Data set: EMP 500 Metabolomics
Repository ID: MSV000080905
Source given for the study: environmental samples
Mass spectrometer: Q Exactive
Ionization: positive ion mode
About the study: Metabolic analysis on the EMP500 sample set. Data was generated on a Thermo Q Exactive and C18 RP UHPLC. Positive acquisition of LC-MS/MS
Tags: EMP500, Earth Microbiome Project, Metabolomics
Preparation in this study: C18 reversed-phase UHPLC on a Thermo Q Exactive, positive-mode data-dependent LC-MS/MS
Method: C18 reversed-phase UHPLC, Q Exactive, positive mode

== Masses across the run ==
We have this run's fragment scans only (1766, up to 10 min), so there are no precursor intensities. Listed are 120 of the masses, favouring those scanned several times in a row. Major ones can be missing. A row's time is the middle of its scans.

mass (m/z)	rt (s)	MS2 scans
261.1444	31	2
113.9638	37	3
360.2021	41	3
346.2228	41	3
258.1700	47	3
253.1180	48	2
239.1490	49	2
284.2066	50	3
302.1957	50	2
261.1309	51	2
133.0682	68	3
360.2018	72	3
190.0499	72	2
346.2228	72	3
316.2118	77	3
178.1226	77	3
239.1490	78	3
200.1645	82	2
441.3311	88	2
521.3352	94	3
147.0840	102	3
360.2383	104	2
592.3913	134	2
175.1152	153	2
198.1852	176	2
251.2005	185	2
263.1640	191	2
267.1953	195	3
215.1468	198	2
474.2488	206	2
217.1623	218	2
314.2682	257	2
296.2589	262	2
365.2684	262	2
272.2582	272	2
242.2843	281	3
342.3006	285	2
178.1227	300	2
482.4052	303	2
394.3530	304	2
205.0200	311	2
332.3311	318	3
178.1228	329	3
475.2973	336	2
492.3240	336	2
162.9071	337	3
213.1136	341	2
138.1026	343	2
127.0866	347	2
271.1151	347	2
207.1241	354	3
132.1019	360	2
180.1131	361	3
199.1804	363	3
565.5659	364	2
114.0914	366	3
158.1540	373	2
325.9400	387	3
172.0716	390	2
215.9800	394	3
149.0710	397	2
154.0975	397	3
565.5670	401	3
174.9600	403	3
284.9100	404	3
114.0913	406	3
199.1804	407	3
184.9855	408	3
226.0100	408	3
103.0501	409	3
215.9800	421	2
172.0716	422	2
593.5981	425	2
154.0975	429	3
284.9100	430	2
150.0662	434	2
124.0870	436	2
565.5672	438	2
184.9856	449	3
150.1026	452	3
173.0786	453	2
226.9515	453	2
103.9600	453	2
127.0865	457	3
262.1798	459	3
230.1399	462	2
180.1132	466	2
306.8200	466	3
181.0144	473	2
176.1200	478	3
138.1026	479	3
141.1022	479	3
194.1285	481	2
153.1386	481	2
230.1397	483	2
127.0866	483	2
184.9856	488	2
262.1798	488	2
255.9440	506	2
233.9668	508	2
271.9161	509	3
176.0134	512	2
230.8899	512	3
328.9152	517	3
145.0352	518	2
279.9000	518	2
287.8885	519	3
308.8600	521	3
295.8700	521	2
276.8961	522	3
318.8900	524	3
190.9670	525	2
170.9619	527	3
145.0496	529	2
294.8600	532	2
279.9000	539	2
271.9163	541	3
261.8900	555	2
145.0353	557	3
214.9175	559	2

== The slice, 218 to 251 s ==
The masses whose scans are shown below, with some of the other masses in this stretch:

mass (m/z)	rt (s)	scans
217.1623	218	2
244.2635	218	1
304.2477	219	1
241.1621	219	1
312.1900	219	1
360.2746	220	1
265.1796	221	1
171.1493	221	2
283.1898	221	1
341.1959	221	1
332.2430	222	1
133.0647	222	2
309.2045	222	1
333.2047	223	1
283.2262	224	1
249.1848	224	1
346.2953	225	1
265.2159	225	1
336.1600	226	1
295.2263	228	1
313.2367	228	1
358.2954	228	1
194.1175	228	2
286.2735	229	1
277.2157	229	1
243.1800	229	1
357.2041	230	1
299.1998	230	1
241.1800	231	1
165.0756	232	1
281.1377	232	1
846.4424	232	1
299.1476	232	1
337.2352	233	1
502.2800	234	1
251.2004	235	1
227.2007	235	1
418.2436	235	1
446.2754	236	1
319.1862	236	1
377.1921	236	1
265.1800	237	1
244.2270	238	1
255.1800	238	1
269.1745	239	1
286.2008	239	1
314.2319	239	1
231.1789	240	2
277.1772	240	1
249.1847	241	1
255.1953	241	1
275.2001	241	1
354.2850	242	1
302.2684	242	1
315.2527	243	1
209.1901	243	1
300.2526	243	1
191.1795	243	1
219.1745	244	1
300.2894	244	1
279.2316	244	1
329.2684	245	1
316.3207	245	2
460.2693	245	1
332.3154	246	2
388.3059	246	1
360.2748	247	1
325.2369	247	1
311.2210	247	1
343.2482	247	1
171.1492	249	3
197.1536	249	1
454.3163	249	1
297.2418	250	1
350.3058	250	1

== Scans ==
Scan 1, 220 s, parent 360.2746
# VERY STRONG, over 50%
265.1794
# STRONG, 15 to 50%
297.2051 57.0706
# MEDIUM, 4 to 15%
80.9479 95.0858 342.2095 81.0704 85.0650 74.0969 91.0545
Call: The ion is C19H38NO5+. Confidence 0.91.
Possible structures for C19H34O5 [M+NH4]+ (probability): 2,2,14,14-tetramethyl-8-oxopentadecanedioic acid, CC(C)(CCCCCC(=O)CCCCCC(C)(C)C(=O)O)C(=O)O 15%; other 85%
Fragment ions: 297.2051 = C17H29O4+; 265.1794 = C16H25O3+; 95.0858 = C7H11+; 91.0545 = C7H7+; 85.0650 = C5H9O+; 81.0704 = C6H9+; 74.0969 = C4H12N+; 57.0706 = C4H9+

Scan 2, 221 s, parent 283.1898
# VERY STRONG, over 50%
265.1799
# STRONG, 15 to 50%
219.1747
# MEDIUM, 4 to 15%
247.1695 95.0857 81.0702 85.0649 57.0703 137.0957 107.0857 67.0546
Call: Tentatively the lipid FA 16:3;O2 (C16H26O4, [M+H]+). Confidence 0.74.
Fragment ions: 265.1799 = C16H25O3+; 247.1695 = C16H23O2+; 219.1747 = C15H23O+; 137.0957 = C9H13O+; 107.0857 = C8H11+; 95.0857 = C7H11+; 85.0649 = C5H9O+; 81.0702 = C6H9+; 67.0546 = C5H7+; 57.0703 = C4H9+

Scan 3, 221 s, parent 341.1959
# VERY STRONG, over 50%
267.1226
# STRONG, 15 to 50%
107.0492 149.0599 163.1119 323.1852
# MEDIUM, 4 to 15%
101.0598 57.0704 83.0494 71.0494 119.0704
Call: The ion is C18H29O6+. Confidence 1.00. Class: Benzene and substituted derivatives.
Fragment ions: 323.1852 = C18H27O5+; 267.1226 = C14H19O5+; 163.1119 = C11H15O+; 149.0599 = C9H9O2+; 119.0704 = C5H11O3+; 107.0492 = C7H7O+; 101.0598 = C5H9O2+; 83.0494 = C5H7O+; 71.0494 = C4H7O+; 57.0704 = C4H9+

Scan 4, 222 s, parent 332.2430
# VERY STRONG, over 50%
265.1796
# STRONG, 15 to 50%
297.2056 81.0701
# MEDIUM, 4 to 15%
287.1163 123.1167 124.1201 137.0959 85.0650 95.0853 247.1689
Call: Likely formula C17H30O5 ([M+NH4]+, ion C17H34NO5+). Confidence 0.98.
Fragment ions: 297.2056 = C17H29O4+; 265.1796 = C16H25O3+; 247.1689 = C16H23O2+; 137.0959 = C9H13O+; 123.1167 = C9H15+; 95.0853 = C7H11+; 85.0650 = C5H9O+; 81.0701 = C6H9+

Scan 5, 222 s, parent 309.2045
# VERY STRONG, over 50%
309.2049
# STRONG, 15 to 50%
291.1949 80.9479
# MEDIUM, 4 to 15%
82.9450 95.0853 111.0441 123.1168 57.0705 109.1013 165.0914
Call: Tentative composition C18H29O4+. A better scan would help confirm this. Confidence 0.86.
Fragment ions: 309.2049 = precursor; 291.1949 = C18H27O3+; 165.0914 = C10H13O2+; 123.1168 = C9H15+; 111.0441 = C6H7O2+; 109.1013 = C8H13+; 95.0853 = C7H11+; 57.0705 = C4H9+

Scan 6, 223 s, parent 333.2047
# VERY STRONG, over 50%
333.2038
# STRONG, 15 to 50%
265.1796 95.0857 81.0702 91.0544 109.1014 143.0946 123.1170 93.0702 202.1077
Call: Small ions: 123.1170 C9H15+, 109.1014 C8H13+, 95.0857 C7H11+, 93.0702 C7H9+, 91.0544 C7H7+, 81.0702 C6H9+. Often a marker: 91.0544 (benzyl or tropylium); isomers are possible. No formula scored well. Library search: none.

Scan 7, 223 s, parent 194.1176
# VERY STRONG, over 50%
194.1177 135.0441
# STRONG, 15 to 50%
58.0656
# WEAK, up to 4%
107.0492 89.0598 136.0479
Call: Likely formula C11H16NO2 ([M]+, ion C11H16NO2+). Confidence 0.88.
Possible structures for C11H16NO2 [M]+ (probability): (4-carboxyphenyl)methyl-trimethylazanium, C[N+](C)(C)Cc1ccc(C(=O)O)cc1 57%; (3-carboxyphenyl)methyl-trimethylazanium, C[N+](C)(C)Cc1cccc(C(=O)O)c1 6%; other 37%
Fragment ions: 194.1177 = precursor; 135.0441 = C8H7O2+; 107.0492 = C7H7O+; 58.0656 = C3H8N+

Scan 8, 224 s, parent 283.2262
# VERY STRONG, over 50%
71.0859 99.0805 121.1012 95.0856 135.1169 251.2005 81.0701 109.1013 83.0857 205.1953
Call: The ion is C17H31O3+. Confidence 0.99.
Fragment ions: 251.2005 = C16H27O2+; 205.1953 = C15H25+; 135.1169 = C10H15+; 121.1012 = C9H13+; 109.1013 = C8H13+; 99.0805 = C6H11O+; 95.0856 = C7H11+; 83.0857 = C6H11+; 81.0701 = C6H9+; 71.0859 = C5H11+

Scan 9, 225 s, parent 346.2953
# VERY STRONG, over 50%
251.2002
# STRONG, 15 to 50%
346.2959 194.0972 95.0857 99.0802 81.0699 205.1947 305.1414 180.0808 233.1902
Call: Tentative composition C19H40NO4+. A better scan would help confirm this. Confidence 0.76.
Fragment ions: 346.2959 = precursor; 251.2002 = C16H27O2+; 233.1902 = C16H25O+; 99.0802 = C6H11O+; 95.0857 = C7H11+; 81.0699 = C6H9+

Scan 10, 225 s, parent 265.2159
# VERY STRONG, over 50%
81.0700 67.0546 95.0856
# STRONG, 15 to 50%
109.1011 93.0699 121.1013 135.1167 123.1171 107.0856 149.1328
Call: Tentatively the lipid FA 16:3 methyl ester (C17H28O2, [M+H]+). Confidence 0.58.
Fragment ions: 149.1328 = C11H17+; 135.1167 = C10H15+; 123.1171 = C9H15+; 121.1013 = C9H13+; 109.1011 = C8H13+; 107.0856 = C8H11+; 95.0856 = C7H11+; 93.0699 = C7H9+; 81.0700 = C6H9+; 67.0546 = C5H7+

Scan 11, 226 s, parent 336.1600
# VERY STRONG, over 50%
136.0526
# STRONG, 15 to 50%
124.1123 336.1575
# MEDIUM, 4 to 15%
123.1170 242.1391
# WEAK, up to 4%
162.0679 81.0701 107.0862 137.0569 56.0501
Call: Ranked ion formulas (unconfirmed): C21H22NO3+, score 0.84. If C21H22NO3+: fragments: 124.1123 C8H14N+, 123.1170 C9H15+. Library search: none.

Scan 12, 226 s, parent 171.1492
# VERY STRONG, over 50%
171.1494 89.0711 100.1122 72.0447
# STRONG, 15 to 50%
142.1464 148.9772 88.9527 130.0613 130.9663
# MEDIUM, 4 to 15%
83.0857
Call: Likely formula C9H18N2O ([M+H]+, ion C9H19N2O+). Confidence 0.90.
Possible structures for C9H18N2O [M+H]+ (probability): 3-Cyclohexyl-1,1-dimethylurea, CN(C)C(=O)NC1CCCCC1 33%; 1-Cyclohexyl-3-ethylurea, CCNC(=O)NC1CCCCC1 4%; other 63%
Fragment ions: 171.1494 = precursor; 100.1122 = C6H14N+; 89.0711 = C3H9N2O+; 83.0857 = C6H11+; 72.0447 = C3H6NO+

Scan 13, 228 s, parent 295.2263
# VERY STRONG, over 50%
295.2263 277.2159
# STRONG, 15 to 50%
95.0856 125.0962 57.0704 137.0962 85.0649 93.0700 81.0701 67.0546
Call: The ion is C18H31O3+. Confidence 0.99.
Fragment ions: 295.2263 = precursor; 277.2159 = C18H29O2+; 137.0962 = C9H13O+; 125.0962 = C8H13O+; 95.0856 = C7H11+; 93.0700 = C7H9+; 85.0649 = C5H9O+; 81.0701 = C6H9+; 67.0546 = C5H7+; 57.0704 = C4H9+

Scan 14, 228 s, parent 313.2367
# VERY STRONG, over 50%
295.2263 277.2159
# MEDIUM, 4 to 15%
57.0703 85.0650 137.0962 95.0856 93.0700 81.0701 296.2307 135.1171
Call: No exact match. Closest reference: FA 18:2;O3 ([M+H-H2O]+ 311.2217), shifted by +2.0157 (+H2). Ion formula C18H33O4+. The formula is firmer than the structure.
Fragment ions: 295.2263 = C18H31O3+; 277.2159 = C18H29O2+; 137.0962 = C9H13O+; 135.1171 = C10H15+; 95.0856 = C7H11+; 93.0700 = C7H9+; 85.0650 = C5H9O+; 81.0701 = C6H9+; 57.0703 = C4H9+

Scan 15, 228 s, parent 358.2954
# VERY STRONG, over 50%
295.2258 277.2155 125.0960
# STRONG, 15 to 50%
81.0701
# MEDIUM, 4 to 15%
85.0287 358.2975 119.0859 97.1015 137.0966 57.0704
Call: The ion is C20H40NO4+. Confidence 0.98.
Fragment ions: 358.2975 = precursor; 295.2258 = C18H31O3+; 277.2155 = C18H29O2+; 137.0966 = C9H13O+; 125.0960 = C8H13O+; 119.0859 = C9H11+; 97.1015 = C7H13+; 85.0287 = C4H5O2+; 81.0701 = C6H9+; 57.0704 = C4H9+

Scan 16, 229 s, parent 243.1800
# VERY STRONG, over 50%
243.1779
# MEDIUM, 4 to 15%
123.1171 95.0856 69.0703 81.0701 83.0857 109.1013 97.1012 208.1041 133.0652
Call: Small ions: 69.0703 C5H9+. No formula scored well. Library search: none.

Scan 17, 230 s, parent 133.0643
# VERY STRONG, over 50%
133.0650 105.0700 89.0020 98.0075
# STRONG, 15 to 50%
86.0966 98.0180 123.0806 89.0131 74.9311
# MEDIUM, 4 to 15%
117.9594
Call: Mass differences fit CO to 105.0700. Small ions: 105.0700 C8H9+, 86.0966 C5H12N+. Often a marker: 86.0966 (leucine or isoleucine immonium); isomers are possible. No formula scored well. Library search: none.

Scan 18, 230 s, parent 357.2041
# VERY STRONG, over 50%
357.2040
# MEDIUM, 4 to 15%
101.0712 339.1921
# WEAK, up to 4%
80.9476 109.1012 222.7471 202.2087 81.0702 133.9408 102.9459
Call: Tentative composition C20H30NaO4+. A better scan would help confirm this.

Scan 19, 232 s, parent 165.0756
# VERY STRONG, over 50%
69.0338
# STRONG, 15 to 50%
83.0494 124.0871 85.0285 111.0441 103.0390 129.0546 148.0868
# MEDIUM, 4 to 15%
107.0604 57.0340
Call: Likely formula C6H12O5 ([M+H]+, ion C6H13O5+). Confidence 0.91. Class: Organooxygen compounds.
Possible structures (probability): 1,5-anhydro-glucitol, OCC1OCC(O)C(O)C1O as [M+H]+ 6%; 2-[(1R)-1,2-dihydroxyethyl]oxolane-3,4-diol, OCC(O)C1OCC(O)C1O as [M+H]+ 5%; Mannitol, OCC(O)C(O)C(O)C(O)CO as [M+H-H2O]+ 4%; Arabino-2-deoxyhexose, OCC1OC(O)CC(O)C1O as [M+H]+ 4%; other 81%
Fragment ions: 129.0546 = C6H9O3+; 111.0441 = C6H7O2+; 103.0390 = C4H7O3+; 85.0285 = C4H5O2+; 83.0494 = C5H7O+; 69.0338 = C4H5O+; 57.0340 = C3H5O+

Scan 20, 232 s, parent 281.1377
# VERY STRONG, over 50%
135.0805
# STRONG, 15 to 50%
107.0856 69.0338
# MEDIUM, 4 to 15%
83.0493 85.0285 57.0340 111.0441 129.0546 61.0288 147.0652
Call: The ion is C15H21O5+. Confidence 1.00.
Possible structures for C15H22O6 [M+H-H2O]+ (probability): Cc1ccc(C2OC(CO)C(O)C(C(O)CO)O2)cc1C 27%; Cc1ccc(C2OCC(O)C(C(O)C(O)CO)O2)cc1C 9%; Cc1ccc(C2OCC(O)C(C(O)C(O)CO)O2)c(C)c1 7%; other 57%
Fragment ions: 147.0652 = C6H11O4+; 135.0805 = C9H11O+; 129.0546 = C6H9O3+; 111.0441 = C6H7O2+; 107.0856 = C8H11+; 85.0285 = C4H5O2+; 83.0493 = C5H7O+; 69.0338 = C4H5O+; 61.0288 = C2H5O2+; 57.0340 = C3H5O+

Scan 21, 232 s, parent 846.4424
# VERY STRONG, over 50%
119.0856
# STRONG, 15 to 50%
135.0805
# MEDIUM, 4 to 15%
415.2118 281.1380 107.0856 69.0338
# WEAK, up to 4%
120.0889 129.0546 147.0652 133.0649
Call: Tentative composition C48H64NO12+. Another ion of the same compound would help confirm this. Confidence 0.71.
Fragment ions: 415.2118 = C24H31O6+; 281.1380 = C15H21O5+; 135.0805 = C9H11O+; 119.0856 = C9H11+; 107.0856 = C8H11+; 69.0338 = C4H5O+

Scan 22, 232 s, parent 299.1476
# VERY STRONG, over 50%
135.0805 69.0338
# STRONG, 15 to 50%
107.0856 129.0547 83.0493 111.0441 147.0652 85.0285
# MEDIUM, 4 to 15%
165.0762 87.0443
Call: Likely formula C15H22O6 ([M+H]+, ion C15H23O6+). Confidence 0.98.
Possible structures for C15H22O6 [M+H]+ (probability): Cc1ccc(C2OCC(O)C(C(O)C(O)CO)O2)cc1C 14%; Cc1ccc(C2OC(CO)C(O)C(C(O)CO)O2)cc1C 11%; Cc1ccc(C2OCC(O)C(C(O)C(O)CO)O2)c(C)c1 5%; other 70%
Fragment ions: 165.0762 = C6H13O5+; 147.0652 = C6H11O4+; 135.0805 = C9H11O+; 129.0547 = C6H9O3+; 111.0441 = C6H7O2+; 107.0856 = C8H11+; 87.0443 = C4H7O2+; 85.0285 = C4H5O2+; 83.0493 = C5H7O+; 69.0338 = C4H5O+

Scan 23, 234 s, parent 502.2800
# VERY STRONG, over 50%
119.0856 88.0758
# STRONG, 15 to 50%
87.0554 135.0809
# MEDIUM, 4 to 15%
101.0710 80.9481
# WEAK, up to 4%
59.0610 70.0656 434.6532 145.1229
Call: Tentative composition C25H44NO7S+. A better scan would help confirm this. Confidence 0.62.
Fragment ions: 135.0809 = C9H11O+; 119.0856 = C9H11+

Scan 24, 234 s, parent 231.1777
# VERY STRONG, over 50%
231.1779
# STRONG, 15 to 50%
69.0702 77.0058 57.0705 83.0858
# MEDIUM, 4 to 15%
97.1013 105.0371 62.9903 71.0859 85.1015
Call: Likely formula C13H26OS ([M+H]+, ion C13H27OS+). Confidence 0.76.
Possible structures for C13H26OS [M+H]+ (probability): 1-sulfinyltridecane, CCCCCCCCCCCCC=S=O 11%; other 89%
Fragment ions: 231.1779 = precursor; 105.0371 = C4H9OS+; 97.1013 = C7H13+; 85.1015 = C6H13+; 83.0858 = C6H11+; 77.0058 = C2H5OS+; 71.0859 = C5H11+; 69.0702 = C5H9+; 62.9903 = CH3OS+; 57.0705 = C4H9+

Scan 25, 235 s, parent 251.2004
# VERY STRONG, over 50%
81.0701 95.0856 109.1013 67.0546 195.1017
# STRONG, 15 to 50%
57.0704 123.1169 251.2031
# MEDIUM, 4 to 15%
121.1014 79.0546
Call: The ion is C16H27O2+. Confidence 1.00. Class: Fatty Acyls.
Fragment ions: 251.2031 = precursor; 123.1169 = C9H15+; 121.1014 = C9H13+; 109.1013 = C8H13+; 95.0856 = C7H11+; 81.0701 = C6H9+; 79.0546 = C6H7+; 67.0546 = C5H7+; 57.0704 = C4H9+

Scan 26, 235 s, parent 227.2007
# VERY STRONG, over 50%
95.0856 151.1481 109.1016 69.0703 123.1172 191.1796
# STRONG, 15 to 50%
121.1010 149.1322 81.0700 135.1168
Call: The ion is C14H27O2+. Confidence 1.00.
Fragment ions: 191.1796 = C14H23+; 151.1481 = C11H19+; 149.1322 = C11H17+; 123.1172 = C9H15+; 121.1010 = C9H13+; 109.1016 = C8H13+; 95.0856 = C7H11+; 81.0700 = C6H9+; 69.0703 = C5H9+

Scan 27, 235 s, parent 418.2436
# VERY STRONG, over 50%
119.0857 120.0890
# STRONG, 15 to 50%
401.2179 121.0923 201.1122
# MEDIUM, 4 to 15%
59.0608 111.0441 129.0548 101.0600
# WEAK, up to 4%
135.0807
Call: The ion is C20H36NO8+. Another ion of the same compound would help confirm this. Confidence 0.93.
Fragment ions: 401.2179 = C20H33O8+; 201.1122 = C10H17O4+; 129.0548 = C6H9O3+; 119.0857 = C9H11+; 111.0441 = C6H7O2+; 101.0600 = C5H9O2+

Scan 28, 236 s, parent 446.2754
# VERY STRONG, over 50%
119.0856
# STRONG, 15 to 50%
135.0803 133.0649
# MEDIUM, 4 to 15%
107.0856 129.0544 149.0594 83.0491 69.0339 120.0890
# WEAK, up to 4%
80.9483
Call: Tentative composition C22H40NO8+. Another ion of the same compound would help confirm this. Confidence 0.70.
Fragment ions: 149.0594 = C9H9O2+; 135.0803 = C9H11O+; 133.0649 = C9H9O+; 129.0544 = C6H9O3+; 119.0856 = C9H11+; 107.0856 = C8H11+; 83.0491 = C5H7O+; 69.0339 = C4H5O+

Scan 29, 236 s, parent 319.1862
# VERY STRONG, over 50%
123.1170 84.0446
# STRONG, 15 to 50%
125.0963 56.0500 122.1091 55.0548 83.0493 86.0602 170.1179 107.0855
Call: Likely formula C14H23NO6 ([M+NH4]+, ion C14H27N2O6+). Another ion of the same compound would help confirm this. Confidence 0.85.
Fragment ions: 170.1179 = C9H16NO2+; 125.0963 = C8H13O+; 123.1170 = C9H15+; 107.0855 = C8H11+; 86.0602 = C4H8NO+; 84.0446 = C4H6NO+; 83.0493 = C5H7O+; 56.0500 = C3H6N+; 55.0548 = C4H7+

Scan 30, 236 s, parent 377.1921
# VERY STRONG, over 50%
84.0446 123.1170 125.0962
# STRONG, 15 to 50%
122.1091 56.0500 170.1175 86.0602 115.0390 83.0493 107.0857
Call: Tentative composition C19H30NaO6+. A better scan would help confirm this. Confidence 0.77.
Fragment ions: 125.0962 = C8H13O+; 123.1170 = C9H15+; 115.0390 = C5H7O3+; 107.0857 = C8H11+; 83.0493 = C5H7O+

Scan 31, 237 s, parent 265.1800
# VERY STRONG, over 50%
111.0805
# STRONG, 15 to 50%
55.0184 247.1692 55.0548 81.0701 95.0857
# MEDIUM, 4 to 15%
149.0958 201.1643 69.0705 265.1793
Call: The ion is C16H25O3+. Confidence 0.92.
Fragment ions: 265.1793 = precursor; 247.1692 = C16H23O2+; 201.1643 = C15H21+; 149.0958 = C10H13O+; 111.0805 = C7H11O+; 95.0857 = C7H11+; 81.0701 = C6H9+; 69.0705 = C5H9+; 55.0548 = C4H7+; 55.0184 = C3H3O+

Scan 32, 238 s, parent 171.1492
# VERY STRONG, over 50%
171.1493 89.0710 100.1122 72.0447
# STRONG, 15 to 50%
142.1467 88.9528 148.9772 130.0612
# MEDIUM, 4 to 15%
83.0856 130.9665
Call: Likely formula C9H18N2O ([M+H]+, ion C9H19N2O+). Confidence 0.90.
Possible structures for C9H18N2O [M+H]+ (probability): 3-Cyclohexyl-1,1-dimethylurea, CN(C)C(=O)NC1CCCCC1 33%; 1-Cyclohexyl-3-ethylurea, CCNC(=O)NC1CCCCC1 4%; other 63%
Fragment ions: 171.1493 = precursor; 100.1122 = C6H14N+; 89.0710 = C3H9N2O+; 83.0856 = C6H11+; 72.0447 = C3H6NO+

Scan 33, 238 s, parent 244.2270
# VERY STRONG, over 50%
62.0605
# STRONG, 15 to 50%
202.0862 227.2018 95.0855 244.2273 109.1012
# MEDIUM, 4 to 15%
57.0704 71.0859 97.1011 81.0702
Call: [M+H]+ of NAE 12:0, C14H29NO2 (rule-based lipid annotation).
Fragment ions: 244.2273 = precursor; 227.2018 = C14H27O2+; 109.1012 = C8H13+; 97.1011 = C7H13+; 95.0855 = C7H11+; 81.0702 = C6H9+; 71.0859 = C5H11+; 62.0605 = C2H8NO+; 57.0704 = C4H9+

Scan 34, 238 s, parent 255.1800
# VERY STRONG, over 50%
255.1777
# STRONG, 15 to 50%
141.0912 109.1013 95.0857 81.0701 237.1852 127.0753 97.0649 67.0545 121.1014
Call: Small ions: 67.0545 C5H7+. No formula scored well. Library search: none.

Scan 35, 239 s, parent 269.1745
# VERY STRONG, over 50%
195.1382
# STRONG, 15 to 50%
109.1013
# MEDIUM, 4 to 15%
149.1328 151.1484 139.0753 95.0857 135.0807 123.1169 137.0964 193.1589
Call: Likely formula C15H24O4 ([M+H]+, ion C15H25O4+). Confidence 0.90.
Fragment ions: 195.1382 = C12H19O2+; 193.1589 = C13H21O+; 151.1484 = C11H19+; 149.1328 = C11H17+; 139.0753 = C8H11O2+; 137.0964 = C9H13O+; 135.0807 = C9H11O+; 123.1169 = C9H15+; 109.1013 = C8H13+; 95.0857 = C7H11+

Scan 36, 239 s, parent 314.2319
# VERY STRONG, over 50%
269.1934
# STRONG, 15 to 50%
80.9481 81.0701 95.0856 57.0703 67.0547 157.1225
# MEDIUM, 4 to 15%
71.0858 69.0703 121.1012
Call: The ion is C17H32NO4+. A better scan would help confirm this. Confidence 0.91.
Fragment ions: 157.1225 = C9H17O2+; 121.1012 = C9H13+; 95.0856 = C7H11+; 81.0701 = C6H9+; 71.0858 = C5H11+; 69.0703 = C5H9+; 67.0547 = C5H7+; 57.0703 = C4H9+

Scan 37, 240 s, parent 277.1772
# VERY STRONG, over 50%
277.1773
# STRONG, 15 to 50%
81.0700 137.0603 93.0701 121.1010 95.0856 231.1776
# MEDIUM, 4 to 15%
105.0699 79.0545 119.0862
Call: Small ions: 121.1010 C9H13+, 95.0856 C7H11+, 93.0701 C7H9+, 81.0700 C6H9+, 79.0545 C6H7+. No formula scored well. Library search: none.

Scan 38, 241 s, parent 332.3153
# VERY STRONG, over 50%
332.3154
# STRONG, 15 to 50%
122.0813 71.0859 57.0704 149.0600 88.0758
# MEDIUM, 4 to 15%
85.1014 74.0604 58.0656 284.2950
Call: Tentative composition C19H42NO3+. A better scan would help confirm this. Confidence 0.51.
Fragment ions: 332.3154 = precursor; 284.2950 = C18H38NO+; 122.0813 = C4H12NO3+; 88.0758 = C4H10NO+; 85.1014 = C6H13+; 74.0604 = C3H8NO+; 71.0859 = C5H11+; 58.0656 = C3H8N+; 57.0704 = C4H9+

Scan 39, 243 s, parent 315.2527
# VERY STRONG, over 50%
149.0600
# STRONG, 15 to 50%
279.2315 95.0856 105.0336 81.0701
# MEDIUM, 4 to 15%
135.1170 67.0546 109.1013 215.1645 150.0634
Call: Level 3: C18H34O4 | [M+H]+ | FA 18:1;O2 or isomer. (fatty acid).
Fragment ions: 279.2315 = C18H31O2+; 135.1170 = C10H15+; 109.1013 = C8H13+; 105.0336 = C7H5O+; 95.0856 = C7H11+; 81.0701 = C6H9+; 67.0546 = C5H7+

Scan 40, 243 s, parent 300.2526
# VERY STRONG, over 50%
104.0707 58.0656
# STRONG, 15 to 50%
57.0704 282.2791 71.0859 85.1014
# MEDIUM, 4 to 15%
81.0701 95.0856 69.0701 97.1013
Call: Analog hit: a known compound | CCCCCCCCCCCCC(=O)NC(CC(C)C)C(=O)O | [M+H]+ | delta -28.0313 | -C2H4. That gives C17H33NO3 ([M+H]+). Reads as C2H4 fewer (chain two carbons shorter). The formula is firmer than the structure.
Fragment ions: 104.0707 = C4H10NO2+; 97.1013 = C7H13+; 95.0856 = C7H11+; 85.1014 = C6H13+; 81.0701 = C6H9+; 71.0859 = C5H11+; 69.0701 = C5H9+; 58.0656 = C3H8N+; 57.0704 = C4H9+

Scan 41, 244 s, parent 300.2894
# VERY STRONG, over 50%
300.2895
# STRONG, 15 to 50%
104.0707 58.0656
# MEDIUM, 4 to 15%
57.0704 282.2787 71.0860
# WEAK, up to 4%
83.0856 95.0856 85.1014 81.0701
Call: The ion is C18H38NO2+. Confidence 1.00.
Fragment ions: 300.2895 = precursor; 282.2787 = C18H36NO+; 104.0707 = C4H10NO2+; 95.0856 = C7H11+; 85.1014 = C6H13+; 83.0856 = C6H11+; 81.0701 = C6H9+; 71.0860 = C5H11+; 58.0656 = C3H8N+; 57.0704 = C4H9+

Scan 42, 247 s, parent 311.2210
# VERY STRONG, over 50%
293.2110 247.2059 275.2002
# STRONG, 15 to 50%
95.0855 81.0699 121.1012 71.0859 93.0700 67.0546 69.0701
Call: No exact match. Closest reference: bempedoic acid, CC(C)(CCCCCC(O)CCCCCC(C)(C)C(=O)O)C(=O)O ([M+H-2H2O]+ 309.2424), shifted by +1.9793 (+O -CH2). That gives C18H31O4+. The formula is firmer than the structure.
Fragment ions: 293.2110 = C18H29O3+; 275.2002 = C18H27O2+; 247.2059 = C17H27O+; 121.1012 = C9H13+; 95.0855 = C7H11+; 93.0700 = C7H9+; 81.0699 = C6H9+; 69.0701 = C5H9+; 67.0546 = C5H7+

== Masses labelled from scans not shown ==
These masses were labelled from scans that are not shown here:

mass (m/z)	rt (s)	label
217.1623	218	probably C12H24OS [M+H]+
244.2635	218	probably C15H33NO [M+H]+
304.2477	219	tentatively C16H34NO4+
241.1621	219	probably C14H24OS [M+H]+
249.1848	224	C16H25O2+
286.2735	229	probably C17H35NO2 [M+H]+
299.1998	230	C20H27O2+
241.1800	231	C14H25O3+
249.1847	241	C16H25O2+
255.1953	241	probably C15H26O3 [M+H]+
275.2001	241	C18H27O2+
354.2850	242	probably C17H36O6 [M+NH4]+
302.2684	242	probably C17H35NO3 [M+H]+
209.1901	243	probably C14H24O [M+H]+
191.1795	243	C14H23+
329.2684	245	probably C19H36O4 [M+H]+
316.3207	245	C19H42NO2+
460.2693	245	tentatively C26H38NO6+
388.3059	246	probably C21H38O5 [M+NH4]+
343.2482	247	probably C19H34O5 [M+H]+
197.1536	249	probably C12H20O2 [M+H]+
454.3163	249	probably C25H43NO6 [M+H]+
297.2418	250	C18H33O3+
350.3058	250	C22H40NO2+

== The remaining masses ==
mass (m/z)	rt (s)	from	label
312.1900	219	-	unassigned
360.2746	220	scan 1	C19H38NO5+
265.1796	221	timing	probably [M+H-H2O]+ of the molecule that gives 283.1898 (tentatively FA 16:3;O2)
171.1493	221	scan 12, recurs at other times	probably C9H18N2O [M+H]+ (perhaps background, or a peak's tail)
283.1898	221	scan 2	tentatively FA 16:3;O2, C16H26O4 [M+H]+
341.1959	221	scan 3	C18H29O6+
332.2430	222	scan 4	probably C17H30O5 [M+NH4]+
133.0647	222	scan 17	unassigned
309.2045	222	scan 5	tentatively C18H29O4+
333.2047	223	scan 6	unassigned
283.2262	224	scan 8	C17H31O3+
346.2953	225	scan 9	tentatively C19H40NO4+
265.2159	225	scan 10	tentatively FA 16:3 methyl ester, C17H28O2 [M+H]+
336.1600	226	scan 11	unassigned
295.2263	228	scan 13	C18H31O3+
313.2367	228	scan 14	C18H33O4+
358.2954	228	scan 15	C20H40NO4+
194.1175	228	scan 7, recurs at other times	probably C11H16NO2 [M]+ (perhaps background, or a peak's tail)
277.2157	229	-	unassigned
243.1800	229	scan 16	unassigned
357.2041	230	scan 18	tentatively C20H30NaO4+
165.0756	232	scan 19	probably C6H12O5 [M+H]+
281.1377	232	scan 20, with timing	probably [M+H-H2O]+ of the molecule that gives 299.1476 (C15H22O6)
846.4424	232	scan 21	tentatively C48H64NO12+
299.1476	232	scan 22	probably C15H22O6 [M+H]+
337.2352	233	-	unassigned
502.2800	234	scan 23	tentatively C25H44NO7S+
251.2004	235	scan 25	C16H27O2+
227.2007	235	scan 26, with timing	probably [M+H-NH3]+ of the molecule that gives 244.2270 (NAE 12:0)
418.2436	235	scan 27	probably C20H36NO8+
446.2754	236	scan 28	tentatively C22H40NO8+
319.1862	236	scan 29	probably C14H23NO6 [M+NH4]+
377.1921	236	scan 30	tentatively C19H30NaO6+
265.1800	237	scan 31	C16H25O3+
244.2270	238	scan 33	NAE 12:0, C14H29NO2 [M+H]+
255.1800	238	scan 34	unassigned
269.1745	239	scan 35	probably C15H24O4 [M+H]+
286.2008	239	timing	probably [M+NH4]+ of the molecule that gives 269.1745 (C15H24O4)
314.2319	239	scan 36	probably C17H32NO4+
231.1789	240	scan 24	probably C13H26OS [M+H]+
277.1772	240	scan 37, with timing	probably [M+Na]+ of the molecule that gives 255.1953 (C15H26O3)
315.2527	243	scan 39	tentatively FA 18:1;O2 or an isomer, C18H34O4 [M+H]+
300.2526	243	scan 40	probably C17H33NO3 [M+H]+
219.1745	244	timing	probably [M+H-2H2O]+ of the molecule that gives 255.1953 (C15H26O3)
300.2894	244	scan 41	C18H38NO2+
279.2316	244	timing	probably [M+H-2H2O]+ of the molecule that gives 315.2527 (tentatively FA 18:1;O2 or an isomer)
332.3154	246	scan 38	tentatively C19H42NO3+
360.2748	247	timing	probably [M+NH4]+ of the molecule that gives 343.2482 (C19H34O5)
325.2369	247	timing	probably [M+H-H2O]+ of the molecule that gives 343.2482 (C19H34O5)
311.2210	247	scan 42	C18H31O4+
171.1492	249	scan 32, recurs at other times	probably C9H18N2O [M+H]+ (perhaps background, or a peak's tail)

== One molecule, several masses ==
- At 221 s, 2 masses probably come from one molecule, tentatively FA 16:3;O2 (C16H26O4): 283.1898 [M+H]+ and 265.1796 [M+H-H2O]+.
- At 232 s, 2 masses probably come from one molecule, C15H22O6: 299.1476 [M+H]+ and 281.1377 [M+H-H2O]+.
- At 238 s, 2 masses probably come from one molecule, NAE 12:0 (C14H29NO2): 244.2270 [M+H]+ and 227.2007 [M+H-NH3]+.
- At 239 s, 2 masses probably come from one molecule, C15H24O4: 269.1745 [M+H]+ and 286.2008 [M+NH4]+.
- At 241 s, 3 masses probably come from one molecule, C15H26O3: 255.1953 [M+H]+, 277.1772 [M+Na]+ and 219.1745 [M+H-2H2O]+.
- At 243 s, 2 masses probably come from one molecule, tentatively FA 18:1;O2 or an isomer (C18H34O4): 315.2527 [M+H]+ and 279.2316 [M+H-2H2O]+.
- At 247 s, 3 masses probably come from one molecule, C19H34O5: 343.2482 [M+H]+, 360.2748 [M+NH4]+ and 325.2369 [M+H-H2O]+.